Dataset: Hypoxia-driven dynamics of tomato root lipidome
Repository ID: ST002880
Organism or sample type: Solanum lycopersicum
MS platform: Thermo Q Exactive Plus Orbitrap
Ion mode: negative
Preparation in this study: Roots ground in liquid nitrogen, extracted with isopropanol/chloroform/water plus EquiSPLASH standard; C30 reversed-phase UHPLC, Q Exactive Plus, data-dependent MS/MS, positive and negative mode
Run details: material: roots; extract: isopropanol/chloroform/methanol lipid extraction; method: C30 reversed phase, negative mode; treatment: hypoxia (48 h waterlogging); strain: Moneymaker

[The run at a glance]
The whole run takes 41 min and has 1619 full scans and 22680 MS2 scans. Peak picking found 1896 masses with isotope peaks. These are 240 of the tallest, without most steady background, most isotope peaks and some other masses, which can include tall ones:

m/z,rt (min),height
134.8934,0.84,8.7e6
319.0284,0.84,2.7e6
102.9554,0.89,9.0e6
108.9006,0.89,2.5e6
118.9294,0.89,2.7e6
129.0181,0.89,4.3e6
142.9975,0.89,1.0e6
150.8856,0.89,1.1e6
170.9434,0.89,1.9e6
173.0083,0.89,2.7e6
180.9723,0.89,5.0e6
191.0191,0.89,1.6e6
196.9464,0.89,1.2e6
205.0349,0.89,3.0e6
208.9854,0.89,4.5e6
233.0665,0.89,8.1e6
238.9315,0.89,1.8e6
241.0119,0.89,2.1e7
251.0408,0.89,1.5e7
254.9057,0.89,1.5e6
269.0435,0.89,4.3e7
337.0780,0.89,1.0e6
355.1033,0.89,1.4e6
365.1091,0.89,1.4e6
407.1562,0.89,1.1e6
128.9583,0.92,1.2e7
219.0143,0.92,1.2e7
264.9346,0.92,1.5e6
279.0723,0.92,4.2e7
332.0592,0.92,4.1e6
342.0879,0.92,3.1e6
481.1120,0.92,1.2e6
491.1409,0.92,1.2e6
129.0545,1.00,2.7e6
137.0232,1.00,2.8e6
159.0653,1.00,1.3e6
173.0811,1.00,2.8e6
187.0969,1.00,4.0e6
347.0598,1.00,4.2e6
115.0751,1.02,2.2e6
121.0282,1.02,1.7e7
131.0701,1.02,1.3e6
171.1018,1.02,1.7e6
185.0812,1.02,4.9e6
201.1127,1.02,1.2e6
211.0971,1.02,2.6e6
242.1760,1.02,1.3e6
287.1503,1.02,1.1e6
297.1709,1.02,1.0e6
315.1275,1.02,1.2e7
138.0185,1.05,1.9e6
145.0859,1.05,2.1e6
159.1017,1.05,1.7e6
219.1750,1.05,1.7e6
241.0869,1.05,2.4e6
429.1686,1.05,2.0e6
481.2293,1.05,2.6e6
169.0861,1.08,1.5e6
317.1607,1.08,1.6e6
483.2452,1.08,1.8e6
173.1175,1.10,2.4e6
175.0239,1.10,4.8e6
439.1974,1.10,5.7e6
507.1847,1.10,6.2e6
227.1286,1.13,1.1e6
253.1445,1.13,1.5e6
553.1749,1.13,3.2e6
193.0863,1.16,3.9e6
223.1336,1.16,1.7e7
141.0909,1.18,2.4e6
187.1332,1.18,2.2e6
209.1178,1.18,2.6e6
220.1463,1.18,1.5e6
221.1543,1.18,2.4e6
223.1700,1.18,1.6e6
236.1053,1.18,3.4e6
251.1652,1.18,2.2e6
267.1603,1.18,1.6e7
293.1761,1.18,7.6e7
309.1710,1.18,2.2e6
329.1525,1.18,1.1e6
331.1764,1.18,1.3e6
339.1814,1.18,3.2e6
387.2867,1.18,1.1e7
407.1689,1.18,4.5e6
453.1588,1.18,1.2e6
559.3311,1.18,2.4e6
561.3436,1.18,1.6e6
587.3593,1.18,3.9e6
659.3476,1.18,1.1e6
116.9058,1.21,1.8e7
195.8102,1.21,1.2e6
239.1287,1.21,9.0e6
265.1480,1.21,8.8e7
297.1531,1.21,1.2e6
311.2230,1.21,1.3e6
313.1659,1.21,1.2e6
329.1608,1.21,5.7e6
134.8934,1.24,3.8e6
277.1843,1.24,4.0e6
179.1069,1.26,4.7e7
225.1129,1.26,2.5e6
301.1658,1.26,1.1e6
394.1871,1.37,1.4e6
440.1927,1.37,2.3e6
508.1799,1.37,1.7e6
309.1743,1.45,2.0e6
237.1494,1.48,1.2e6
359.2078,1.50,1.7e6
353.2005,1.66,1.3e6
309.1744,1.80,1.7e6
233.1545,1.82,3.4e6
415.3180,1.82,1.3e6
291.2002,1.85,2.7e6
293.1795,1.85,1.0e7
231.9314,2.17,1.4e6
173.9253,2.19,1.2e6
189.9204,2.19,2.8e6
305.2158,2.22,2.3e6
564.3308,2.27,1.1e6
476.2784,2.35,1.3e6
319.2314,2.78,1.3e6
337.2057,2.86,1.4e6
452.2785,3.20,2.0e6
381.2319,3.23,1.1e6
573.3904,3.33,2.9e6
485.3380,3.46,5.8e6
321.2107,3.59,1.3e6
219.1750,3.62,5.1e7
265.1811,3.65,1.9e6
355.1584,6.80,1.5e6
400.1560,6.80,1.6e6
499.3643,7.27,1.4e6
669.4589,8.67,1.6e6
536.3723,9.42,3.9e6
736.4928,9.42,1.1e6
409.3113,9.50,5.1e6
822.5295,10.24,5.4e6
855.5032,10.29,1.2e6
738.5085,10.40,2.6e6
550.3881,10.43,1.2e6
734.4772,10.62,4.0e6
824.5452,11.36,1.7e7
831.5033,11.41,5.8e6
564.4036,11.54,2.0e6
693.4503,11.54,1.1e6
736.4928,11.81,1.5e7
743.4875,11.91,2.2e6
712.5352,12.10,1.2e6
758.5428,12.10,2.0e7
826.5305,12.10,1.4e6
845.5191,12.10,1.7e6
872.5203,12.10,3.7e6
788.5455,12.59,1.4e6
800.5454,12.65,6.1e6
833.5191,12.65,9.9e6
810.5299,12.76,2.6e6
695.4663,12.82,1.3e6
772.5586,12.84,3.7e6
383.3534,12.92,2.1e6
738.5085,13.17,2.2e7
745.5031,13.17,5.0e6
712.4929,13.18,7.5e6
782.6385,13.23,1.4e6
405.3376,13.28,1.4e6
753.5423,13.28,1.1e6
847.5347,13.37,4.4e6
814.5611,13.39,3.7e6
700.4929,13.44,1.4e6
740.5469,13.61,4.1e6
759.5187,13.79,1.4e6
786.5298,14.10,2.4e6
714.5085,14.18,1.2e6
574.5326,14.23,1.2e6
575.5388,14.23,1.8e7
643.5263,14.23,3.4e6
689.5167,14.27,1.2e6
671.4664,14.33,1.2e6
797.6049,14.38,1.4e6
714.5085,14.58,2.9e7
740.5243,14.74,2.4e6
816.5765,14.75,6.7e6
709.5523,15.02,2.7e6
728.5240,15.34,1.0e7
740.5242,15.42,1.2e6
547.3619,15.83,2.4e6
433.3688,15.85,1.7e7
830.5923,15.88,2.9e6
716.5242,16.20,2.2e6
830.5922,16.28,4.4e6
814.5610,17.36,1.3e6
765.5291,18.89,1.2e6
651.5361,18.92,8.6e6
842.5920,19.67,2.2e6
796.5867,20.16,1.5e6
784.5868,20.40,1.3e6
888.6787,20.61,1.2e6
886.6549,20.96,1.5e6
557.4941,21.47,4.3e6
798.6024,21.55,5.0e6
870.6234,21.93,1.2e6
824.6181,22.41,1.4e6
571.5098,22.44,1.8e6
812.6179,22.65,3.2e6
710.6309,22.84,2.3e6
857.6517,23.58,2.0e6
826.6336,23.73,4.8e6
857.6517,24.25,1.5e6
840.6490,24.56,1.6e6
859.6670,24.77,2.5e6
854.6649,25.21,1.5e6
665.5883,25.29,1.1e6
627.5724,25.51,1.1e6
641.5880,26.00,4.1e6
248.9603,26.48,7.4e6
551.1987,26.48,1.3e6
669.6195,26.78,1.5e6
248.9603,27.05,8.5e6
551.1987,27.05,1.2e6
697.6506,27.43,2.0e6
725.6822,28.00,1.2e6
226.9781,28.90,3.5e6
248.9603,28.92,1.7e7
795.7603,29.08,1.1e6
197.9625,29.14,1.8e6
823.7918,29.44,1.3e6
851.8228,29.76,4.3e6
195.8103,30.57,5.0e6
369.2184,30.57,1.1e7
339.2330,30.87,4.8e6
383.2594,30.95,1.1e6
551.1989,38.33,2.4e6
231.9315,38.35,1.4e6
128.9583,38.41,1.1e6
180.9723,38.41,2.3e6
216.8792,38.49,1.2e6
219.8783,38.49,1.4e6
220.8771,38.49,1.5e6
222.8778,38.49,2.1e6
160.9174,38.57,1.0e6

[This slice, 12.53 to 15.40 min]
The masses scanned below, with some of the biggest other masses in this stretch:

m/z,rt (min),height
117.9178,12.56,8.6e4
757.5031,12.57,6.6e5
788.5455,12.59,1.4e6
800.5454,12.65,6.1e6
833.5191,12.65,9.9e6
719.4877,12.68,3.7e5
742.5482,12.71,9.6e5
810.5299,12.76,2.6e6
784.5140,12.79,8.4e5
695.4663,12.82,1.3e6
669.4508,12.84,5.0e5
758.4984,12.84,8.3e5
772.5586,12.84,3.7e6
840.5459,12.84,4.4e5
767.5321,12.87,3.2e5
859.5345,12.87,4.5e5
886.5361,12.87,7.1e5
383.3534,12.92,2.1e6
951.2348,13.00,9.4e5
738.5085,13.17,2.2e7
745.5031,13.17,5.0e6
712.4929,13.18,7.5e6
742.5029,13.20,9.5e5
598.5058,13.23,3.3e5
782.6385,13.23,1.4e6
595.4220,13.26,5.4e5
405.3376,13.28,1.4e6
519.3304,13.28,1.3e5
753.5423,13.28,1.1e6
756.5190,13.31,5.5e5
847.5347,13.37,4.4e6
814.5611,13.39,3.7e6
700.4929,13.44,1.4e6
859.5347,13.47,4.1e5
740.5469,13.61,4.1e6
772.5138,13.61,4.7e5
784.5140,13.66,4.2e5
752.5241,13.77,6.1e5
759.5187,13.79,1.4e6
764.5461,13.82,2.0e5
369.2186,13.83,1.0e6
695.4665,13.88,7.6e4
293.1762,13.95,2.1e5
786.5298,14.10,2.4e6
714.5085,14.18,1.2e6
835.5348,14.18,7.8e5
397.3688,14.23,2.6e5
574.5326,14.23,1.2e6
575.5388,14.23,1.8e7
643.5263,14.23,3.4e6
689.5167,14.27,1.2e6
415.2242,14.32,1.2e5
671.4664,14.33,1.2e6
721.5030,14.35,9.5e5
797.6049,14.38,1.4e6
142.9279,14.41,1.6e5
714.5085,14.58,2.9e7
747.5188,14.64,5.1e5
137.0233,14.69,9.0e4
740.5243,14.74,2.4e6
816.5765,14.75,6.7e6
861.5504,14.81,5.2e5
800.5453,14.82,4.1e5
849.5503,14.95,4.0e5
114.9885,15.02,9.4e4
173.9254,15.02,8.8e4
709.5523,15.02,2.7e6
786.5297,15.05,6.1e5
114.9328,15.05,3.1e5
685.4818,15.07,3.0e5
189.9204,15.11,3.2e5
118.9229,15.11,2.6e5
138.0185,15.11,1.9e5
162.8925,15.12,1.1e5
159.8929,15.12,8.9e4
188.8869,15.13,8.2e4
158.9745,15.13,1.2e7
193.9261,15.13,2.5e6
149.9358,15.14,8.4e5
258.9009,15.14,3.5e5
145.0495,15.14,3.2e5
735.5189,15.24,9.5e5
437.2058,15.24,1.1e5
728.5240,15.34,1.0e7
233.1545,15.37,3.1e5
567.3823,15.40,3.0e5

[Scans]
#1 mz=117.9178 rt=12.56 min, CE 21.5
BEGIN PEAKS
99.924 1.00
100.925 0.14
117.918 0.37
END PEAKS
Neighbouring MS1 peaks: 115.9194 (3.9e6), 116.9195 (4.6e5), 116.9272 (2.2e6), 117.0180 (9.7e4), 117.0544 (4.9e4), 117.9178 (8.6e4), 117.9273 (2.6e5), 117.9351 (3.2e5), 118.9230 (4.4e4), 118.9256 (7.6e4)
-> Likely inorganic or metal-containing ion. The spectrum may be mixed.

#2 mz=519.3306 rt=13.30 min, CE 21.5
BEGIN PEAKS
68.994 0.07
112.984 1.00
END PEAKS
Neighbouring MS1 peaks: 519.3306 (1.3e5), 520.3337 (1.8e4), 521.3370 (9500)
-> Composition C28H46F3O5-; not identified further. Another ion of the same compound would help confirm this.

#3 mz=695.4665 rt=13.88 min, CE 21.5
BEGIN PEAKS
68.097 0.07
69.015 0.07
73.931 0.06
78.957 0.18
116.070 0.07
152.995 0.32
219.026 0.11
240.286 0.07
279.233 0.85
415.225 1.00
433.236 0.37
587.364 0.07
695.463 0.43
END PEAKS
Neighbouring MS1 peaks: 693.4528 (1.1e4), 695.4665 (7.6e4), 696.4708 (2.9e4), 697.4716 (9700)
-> The fragments point to phosphatidic acid: PA 18:2_18:2, C39H69O8P, [M-H]-. Chain lengths come from the fragments; sn-positions and double-bond positions are open.
Fragment ions:
- 152.995 C3H6O5P-
- 279.233 C18H31O2-
- 415.225 C21H36O6P-
- 433.236 C21H38O7P-
- 695.463 C39H68O8P- precursor

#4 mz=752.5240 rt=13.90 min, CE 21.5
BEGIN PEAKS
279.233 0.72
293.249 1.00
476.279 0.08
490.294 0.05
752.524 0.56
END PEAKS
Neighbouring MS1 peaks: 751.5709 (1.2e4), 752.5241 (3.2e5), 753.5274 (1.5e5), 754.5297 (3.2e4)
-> Lipid: PE 18:2_19:2 (C42H76NO8P, [M-H]-). Double-bond positions are not determined.
Fragment ions:
- 279.233 C18H31O2-
- 293.249 C19H33O2-
- 476.279 C23H43NO7P-
- 490.294 C24H45NO7P-
- 752.524 C42H75NO8P- precursor

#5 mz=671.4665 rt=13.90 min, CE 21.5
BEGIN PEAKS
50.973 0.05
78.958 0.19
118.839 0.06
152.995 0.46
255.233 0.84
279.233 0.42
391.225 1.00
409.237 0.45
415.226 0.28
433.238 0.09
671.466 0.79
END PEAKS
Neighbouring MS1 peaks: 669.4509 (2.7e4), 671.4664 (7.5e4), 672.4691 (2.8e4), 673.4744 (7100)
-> Level 3: PA 16:0_18:2 | C37H69O8P | [M-H]-.
Fragment ions:
- 255.233 C16H31O2-
- 279.233 C18H31O2-
- 391.225 C19H36O6P-
- 409.237 C19H38O7P-
- 415.226 C21H36O6P-
- 671.466 C37H68O8P- precursor

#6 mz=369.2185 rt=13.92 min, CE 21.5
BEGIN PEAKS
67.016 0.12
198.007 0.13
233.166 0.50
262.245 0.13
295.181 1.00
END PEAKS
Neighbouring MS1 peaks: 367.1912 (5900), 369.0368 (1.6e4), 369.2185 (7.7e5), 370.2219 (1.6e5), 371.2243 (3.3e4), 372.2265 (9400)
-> Ion formula probably C22H29N2O3-.
Fragment ions:
- 233.166 C14H21N2O-
- 295.181 C19H23N2O-

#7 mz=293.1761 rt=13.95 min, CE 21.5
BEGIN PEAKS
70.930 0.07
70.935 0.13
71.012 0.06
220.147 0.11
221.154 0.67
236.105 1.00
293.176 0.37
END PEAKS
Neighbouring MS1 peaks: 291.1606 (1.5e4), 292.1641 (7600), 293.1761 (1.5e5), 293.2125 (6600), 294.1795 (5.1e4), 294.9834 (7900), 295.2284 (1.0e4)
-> C17H25O4-; most likely C17H26O4 as [M-H]-. No structure assigned.
Fragment ions:
- 220.147 C14H20O2-•
- 221.154 C14H21O2-
- 236.105 C13H16O4-•
- 293.176 C17H25O4- precursor
Possible structures for C17H26O4 [M-H]- (probability):
- CC(C)(C)C1=CC(O)(CCC(=O)O)C=C(C(C)(C)C)C1=O, p=0.37
- CCOC(=O)C1=CC(O)(C(C)(C)C)C(=O)C(C(C)(C)C)=C1, p=0.04
- (3,5-ditert-butyl-4-hydroxyphenyl) 3-hydroxypropanoate, CC(C)(C)c1cc(OC(=O)CCO)cc(C(C)(C)C)c1O, p=0.04
- not listed, p=0.55

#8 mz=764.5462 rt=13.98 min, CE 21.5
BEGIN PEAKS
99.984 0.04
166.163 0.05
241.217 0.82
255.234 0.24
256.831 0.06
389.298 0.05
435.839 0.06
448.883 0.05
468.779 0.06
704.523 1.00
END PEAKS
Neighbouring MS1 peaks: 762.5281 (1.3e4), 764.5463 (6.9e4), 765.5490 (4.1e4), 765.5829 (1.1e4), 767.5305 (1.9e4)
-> Lipid: PC 15:0_16:0 (C39H78NO8P, [M+HCOO]-).
Fragment ions:
- 241.217 C15H29O2-
- 704.523 C38H75NO8P-

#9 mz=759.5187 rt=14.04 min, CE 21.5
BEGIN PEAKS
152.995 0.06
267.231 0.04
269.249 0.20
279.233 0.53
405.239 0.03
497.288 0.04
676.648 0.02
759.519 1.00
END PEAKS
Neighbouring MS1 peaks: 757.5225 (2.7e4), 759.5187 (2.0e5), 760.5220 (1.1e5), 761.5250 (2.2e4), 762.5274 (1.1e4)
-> [M-H]- of PG 17:0_18:2, C41H77O10P (rule-based lipid annotation).
Fragment ions:
- 152.995 C3H6O5P-
- 269.249 C17H33O2-
- 279.233 C18H31O2-
- 497.288 C23H46O9P-
- 759.519 C41H76O10P- precursor

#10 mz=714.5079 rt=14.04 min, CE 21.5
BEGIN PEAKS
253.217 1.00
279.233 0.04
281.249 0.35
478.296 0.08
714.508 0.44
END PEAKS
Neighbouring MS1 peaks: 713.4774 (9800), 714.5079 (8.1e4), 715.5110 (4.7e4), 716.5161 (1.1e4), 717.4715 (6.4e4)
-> C39H73NO8P-; most likely C39H74NO8P as [M-H]-. No structure assigned. Class: Glycerophospholipids.
Fragment ions:
- 253.217 C16H29O2-
- 279.233 C18H31O2-
- 281.249 C18H33O2-
- 714.508 C39H73NO8P- precursor

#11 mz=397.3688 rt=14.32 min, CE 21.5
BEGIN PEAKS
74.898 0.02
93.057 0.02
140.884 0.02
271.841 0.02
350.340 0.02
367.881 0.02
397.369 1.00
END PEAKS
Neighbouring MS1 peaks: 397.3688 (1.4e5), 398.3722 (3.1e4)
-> Composition C25H49O3-; not identified further. A better scan would help confirm this.

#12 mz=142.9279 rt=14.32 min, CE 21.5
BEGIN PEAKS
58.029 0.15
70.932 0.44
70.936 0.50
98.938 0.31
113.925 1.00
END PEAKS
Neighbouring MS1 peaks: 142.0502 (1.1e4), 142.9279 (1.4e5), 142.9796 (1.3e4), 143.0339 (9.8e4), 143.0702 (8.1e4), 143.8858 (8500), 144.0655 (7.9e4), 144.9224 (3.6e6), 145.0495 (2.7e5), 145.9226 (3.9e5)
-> Likely inorganic or metal-containing ion. The spectrum may be mixed.

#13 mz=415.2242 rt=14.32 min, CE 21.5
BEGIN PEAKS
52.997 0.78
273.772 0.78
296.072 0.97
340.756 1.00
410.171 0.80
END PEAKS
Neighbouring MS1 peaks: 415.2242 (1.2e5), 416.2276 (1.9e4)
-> Ion formula probably C23H31N2O5-. Another ion of the same compound would help confirm this. Much of the strong signal is not assigned to this ion.

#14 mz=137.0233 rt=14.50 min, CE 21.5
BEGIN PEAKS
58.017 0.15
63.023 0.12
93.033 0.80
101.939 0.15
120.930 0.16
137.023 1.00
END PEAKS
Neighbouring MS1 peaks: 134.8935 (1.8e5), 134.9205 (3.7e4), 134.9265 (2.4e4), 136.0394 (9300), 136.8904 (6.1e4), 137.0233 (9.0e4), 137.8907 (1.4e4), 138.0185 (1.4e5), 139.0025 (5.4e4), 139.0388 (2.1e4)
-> Mass differences fit CO2 to 93.033, C2H2O3 to 63.023.

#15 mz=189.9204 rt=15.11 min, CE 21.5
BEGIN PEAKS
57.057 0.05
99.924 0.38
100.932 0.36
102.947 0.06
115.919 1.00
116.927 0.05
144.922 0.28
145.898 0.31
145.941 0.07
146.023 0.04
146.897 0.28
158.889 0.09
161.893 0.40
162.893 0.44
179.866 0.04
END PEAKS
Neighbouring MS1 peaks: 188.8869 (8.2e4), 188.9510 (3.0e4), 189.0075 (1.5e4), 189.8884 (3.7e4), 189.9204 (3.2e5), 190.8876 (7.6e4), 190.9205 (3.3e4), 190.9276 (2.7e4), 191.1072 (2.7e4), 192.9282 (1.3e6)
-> Likely inorganic or metal-containing ion.

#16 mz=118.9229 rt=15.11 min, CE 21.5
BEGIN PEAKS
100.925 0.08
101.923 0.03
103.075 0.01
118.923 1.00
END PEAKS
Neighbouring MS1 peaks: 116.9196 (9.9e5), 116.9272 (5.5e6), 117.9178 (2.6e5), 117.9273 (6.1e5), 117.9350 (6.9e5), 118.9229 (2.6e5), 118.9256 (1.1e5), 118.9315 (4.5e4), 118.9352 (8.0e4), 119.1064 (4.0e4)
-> Likely inorganic or metal-containing ion. A better scan would help confirm this. The spectrum may be mixed.

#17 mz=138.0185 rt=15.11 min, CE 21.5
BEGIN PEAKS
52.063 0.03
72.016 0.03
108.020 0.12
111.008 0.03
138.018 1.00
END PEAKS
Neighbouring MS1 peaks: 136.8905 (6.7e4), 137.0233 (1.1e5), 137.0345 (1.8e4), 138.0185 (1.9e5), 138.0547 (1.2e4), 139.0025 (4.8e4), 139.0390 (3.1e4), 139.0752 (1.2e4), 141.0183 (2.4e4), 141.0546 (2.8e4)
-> Likely inorganic or metal-containing ion. A better scan would help confirm this.

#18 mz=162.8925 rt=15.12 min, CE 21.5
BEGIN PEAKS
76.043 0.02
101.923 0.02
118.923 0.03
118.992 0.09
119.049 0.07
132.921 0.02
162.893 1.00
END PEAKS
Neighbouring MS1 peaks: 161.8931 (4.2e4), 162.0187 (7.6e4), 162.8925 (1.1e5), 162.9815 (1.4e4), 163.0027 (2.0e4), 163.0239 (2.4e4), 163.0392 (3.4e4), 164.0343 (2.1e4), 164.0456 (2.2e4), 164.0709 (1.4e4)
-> Likely inorganic or metal-containing ion. A better scan would help confirm this.

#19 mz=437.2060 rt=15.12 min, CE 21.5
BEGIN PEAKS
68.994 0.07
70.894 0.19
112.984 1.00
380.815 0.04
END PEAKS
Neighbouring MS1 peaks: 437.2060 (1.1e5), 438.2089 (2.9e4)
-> Ion formula probably C23H30N2NaO5-. Another ion of the same compound would help confirm this.

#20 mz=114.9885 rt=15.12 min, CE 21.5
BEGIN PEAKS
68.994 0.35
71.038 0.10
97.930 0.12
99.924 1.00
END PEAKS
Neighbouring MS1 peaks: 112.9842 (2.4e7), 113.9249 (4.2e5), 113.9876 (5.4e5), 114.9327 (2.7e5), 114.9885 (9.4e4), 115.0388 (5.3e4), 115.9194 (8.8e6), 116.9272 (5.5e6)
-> Likely inorganic or metal-containing ion. A better scan would help confirm this. The spectrum may be mixed.

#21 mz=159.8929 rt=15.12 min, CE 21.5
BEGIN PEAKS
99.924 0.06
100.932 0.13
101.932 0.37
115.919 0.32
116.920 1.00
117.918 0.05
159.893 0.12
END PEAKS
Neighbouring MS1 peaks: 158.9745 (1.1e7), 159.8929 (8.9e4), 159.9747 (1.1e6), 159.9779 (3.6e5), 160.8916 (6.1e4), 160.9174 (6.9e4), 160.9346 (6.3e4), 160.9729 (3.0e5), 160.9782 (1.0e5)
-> Likely inorganic or metal-containing ion. The spectrum may be mixed.

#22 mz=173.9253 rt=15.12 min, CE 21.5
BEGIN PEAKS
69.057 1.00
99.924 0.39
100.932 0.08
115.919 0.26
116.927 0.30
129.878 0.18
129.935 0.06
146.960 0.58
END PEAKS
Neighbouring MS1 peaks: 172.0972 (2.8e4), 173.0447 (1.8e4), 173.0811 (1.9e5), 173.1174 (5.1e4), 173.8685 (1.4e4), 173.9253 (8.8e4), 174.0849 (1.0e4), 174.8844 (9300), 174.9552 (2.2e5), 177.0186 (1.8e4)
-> Likely inorganic or metal-containing ion.

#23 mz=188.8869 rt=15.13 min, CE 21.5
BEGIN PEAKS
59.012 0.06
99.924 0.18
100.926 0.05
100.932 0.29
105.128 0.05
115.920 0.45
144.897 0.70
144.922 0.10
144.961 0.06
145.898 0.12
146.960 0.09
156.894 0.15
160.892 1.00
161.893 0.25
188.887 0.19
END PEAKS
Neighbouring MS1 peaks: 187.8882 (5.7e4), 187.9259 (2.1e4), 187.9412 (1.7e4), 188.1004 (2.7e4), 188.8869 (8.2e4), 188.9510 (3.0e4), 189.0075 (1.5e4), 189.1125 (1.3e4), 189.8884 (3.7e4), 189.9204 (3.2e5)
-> Likely inorganic or metal-containing ion.

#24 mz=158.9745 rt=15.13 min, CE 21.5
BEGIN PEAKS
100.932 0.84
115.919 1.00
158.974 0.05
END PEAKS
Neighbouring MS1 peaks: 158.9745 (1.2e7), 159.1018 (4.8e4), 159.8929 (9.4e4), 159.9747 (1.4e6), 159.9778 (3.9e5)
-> Likely inorganic or metal-containing ion.

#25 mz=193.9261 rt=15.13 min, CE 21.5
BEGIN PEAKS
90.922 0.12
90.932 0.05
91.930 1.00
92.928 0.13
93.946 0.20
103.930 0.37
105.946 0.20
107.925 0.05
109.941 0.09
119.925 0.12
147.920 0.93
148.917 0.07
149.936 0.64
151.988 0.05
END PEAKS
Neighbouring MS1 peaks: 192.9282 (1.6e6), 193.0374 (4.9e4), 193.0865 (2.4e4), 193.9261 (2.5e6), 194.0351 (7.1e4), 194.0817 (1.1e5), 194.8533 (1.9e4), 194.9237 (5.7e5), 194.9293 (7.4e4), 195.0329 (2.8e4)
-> Likely inorganic or metal-containing ion.

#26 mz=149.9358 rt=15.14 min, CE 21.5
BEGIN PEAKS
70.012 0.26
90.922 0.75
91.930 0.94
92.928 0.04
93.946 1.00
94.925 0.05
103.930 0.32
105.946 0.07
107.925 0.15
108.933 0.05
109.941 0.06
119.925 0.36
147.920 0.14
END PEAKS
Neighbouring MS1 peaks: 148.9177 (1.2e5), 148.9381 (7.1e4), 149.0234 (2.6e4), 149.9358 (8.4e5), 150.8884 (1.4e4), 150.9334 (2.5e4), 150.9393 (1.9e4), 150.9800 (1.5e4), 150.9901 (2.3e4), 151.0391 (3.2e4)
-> Likely inorganic or metal-containing ion.

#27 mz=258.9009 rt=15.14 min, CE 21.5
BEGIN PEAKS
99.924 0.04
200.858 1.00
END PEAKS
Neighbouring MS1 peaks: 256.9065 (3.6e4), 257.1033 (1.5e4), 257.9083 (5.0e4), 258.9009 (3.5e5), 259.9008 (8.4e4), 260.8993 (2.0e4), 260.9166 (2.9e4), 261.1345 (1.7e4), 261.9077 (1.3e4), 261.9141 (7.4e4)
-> Likely inorganic or metal-containing ion. A better scan would help confirm this.

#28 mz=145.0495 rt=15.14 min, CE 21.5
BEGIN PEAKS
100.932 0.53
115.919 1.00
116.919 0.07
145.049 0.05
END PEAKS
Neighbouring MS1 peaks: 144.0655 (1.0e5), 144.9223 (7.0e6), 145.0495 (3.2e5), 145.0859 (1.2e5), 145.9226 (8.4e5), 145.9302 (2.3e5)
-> Likely inorganic or metal-containing ion. The spectrum may be mixed.

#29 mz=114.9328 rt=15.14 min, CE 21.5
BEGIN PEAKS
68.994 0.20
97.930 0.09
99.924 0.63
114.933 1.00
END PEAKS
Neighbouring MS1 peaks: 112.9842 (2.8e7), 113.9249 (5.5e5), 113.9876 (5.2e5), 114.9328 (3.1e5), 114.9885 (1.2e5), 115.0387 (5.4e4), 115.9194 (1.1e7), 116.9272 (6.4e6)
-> Likely inorganic or metal-containing ion. A better scan would help confirm this.

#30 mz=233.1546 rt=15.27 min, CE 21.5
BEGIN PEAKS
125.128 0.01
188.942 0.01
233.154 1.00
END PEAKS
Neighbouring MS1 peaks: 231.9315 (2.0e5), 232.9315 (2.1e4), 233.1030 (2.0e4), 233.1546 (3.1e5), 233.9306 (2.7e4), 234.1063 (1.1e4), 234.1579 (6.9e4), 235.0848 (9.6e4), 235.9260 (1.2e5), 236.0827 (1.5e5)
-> Ion formula probably C15H21O2-. Another ion of the same compound would help confirm this.

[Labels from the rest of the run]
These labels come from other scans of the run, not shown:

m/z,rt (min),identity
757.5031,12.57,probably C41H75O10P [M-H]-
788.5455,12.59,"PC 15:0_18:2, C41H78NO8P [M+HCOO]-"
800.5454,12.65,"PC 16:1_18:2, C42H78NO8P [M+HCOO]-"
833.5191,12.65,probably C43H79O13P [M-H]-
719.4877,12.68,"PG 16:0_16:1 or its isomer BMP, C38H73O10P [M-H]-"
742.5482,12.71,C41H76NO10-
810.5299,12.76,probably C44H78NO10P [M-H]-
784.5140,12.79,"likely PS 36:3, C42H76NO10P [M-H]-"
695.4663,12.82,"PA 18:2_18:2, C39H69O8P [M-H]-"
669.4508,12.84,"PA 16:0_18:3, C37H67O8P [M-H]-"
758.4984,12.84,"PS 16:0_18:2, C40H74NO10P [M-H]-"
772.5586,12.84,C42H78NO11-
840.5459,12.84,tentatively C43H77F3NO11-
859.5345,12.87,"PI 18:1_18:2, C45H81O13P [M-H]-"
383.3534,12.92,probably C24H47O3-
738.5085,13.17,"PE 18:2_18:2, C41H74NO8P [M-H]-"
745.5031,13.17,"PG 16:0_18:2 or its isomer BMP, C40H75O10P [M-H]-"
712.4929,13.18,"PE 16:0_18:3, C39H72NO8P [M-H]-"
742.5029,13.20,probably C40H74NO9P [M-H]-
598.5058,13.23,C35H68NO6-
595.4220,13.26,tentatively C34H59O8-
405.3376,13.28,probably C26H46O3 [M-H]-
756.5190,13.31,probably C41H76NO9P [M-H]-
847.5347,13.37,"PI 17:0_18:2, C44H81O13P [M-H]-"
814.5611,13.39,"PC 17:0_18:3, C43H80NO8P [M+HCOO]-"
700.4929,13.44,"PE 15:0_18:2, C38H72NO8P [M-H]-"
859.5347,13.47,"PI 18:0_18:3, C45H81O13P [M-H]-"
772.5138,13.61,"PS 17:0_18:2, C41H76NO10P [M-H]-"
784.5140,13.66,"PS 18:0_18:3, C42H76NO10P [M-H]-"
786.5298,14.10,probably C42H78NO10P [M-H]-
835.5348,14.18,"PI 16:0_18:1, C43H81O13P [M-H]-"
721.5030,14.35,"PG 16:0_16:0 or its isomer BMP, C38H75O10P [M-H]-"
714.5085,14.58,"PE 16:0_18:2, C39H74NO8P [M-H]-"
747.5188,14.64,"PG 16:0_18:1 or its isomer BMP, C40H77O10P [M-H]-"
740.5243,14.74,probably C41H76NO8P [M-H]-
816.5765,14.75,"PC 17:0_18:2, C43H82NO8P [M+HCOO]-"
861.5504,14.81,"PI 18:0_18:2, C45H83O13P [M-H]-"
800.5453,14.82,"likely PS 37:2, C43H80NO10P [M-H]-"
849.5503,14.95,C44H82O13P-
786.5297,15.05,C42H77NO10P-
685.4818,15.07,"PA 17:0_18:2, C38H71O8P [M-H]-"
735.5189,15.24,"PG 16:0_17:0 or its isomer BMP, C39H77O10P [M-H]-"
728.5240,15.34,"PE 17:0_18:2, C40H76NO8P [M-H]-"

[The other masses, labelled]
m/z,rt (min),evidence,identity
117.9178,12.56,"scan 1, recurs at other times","probably an inorganic or metal-containing ion (perhaps background, or a peak's tail)"
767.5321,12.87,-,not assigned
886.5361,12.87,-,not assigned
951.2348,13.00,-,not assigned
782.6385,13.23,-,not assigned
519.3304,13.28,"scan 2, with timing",probably [M+CF3COO]- of the molecule that gives 405.3376 (C26H46O3)
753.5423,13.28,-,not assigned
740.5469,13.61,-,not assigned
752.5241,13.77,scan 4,"PE 18:2_19:2, C42H76NO8P [M-H]-"
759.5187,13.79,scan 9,"PG 17:0_18:2 or its isomer BMP, C41H77O10P [M-H]-"
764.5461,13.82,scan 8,"PC 15:0_16:0, C39H78NO8P [M+HCOO]-"
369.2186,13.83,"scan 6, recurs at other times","tentatively C22H29N2O3- (perhaps background, or a peak's tail)"
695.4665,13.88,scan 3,"PA 18:2_18:2, C39H69O8P [M-H]-"
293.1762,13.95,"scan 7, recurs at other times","probably C17H26O4 [M-H]- (perhaps background, or a peak's tail)"
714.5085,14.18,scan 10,probably C39H74NO8P [M-H]-
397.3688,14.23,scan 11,probably C25H49O3-
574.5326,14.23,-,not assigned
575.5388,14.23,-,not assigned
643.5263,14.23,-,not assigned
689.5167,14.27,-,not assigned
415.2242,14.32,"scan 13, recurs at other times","tentatively C23H31N2O5- (the spectrum may be mixed) (perhaps background, or a peak's tail)"
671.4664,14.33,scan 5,"PA 16:0_18:2, C37H69O8P [M-H]-"
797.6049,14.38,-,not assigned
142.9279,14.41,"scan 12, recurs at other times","probably an inorganic or metal-containing ion (perhaps background, or a peak's tail)"
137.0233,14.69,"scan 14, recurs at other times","not assigned (perhaps background, or a peak's tail)"
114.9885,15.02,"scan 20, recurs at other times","probably an inorganic or metal-containing ion (perhaps background, or a peak's tail)"
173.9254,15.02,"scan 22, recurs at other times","probably an inorganic or metal-containing ion (perhaps background, or a peak's tail)"
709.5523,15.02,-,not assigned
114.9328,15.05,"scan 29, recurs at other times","probably an inorganic or metal-containing ion (perhaps background, or a peak's tail)"
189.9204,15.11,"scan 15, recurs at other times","probably an inorganic or metal-containing ion (perhaps background, or a peak's tail)"
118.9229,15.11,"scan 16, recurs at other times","probably an inorganic or metal-containing ion (perhaps background, or a peak's tail)"
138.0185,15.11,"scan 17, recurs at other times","probably an inorganic or metal-containing ion (perhaps background, or a peak's tail)"
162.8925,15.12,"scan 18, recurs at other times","probably an inorganic or metal-containing ion (perhaps background, or a peak's tail)"
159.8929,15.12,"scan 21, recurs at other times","probably an inorganic or metal-containing ion (perhaps background, or a peak's tail)"
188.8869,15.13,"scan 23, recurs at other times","probably an inorganic or metal-containing ion (perhaps background, or a peak's tail)"
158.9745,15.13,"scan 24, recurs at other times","probably an inorganic or metal-containing ion (perhaps background, or a peak's tail)"
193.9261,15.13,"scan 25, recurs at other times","probably an inorganic or metal-containing ion (perhaps background, or a peak's tail)"
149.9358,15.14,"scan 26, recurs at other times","probably an inorganic or metal-containing ion (perhaps background, or a peak's tail)"
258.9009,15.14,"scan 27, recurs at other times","probably an inorganic or metal-containing ion (perhaps background, or a peak's tail)"
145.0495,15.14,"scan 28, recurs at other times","probably an inorganic or metal-containing ion (perhaps background, or a peak's tail)"
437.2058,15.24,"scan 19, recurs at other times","tentatively C23H30N2NaO5- (perhaps background, or a peak's tail)"
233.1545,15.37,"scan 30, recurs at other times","tentatively C15H21O2- (perhaps background, or a peak's tail)"
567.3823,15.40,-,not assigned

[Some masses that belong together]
- At 13.28 min, 2 masses probably come from one molecule, C26H46O3: 405.3376 [M-H]- and 519.3304 [M+CF3COO]-.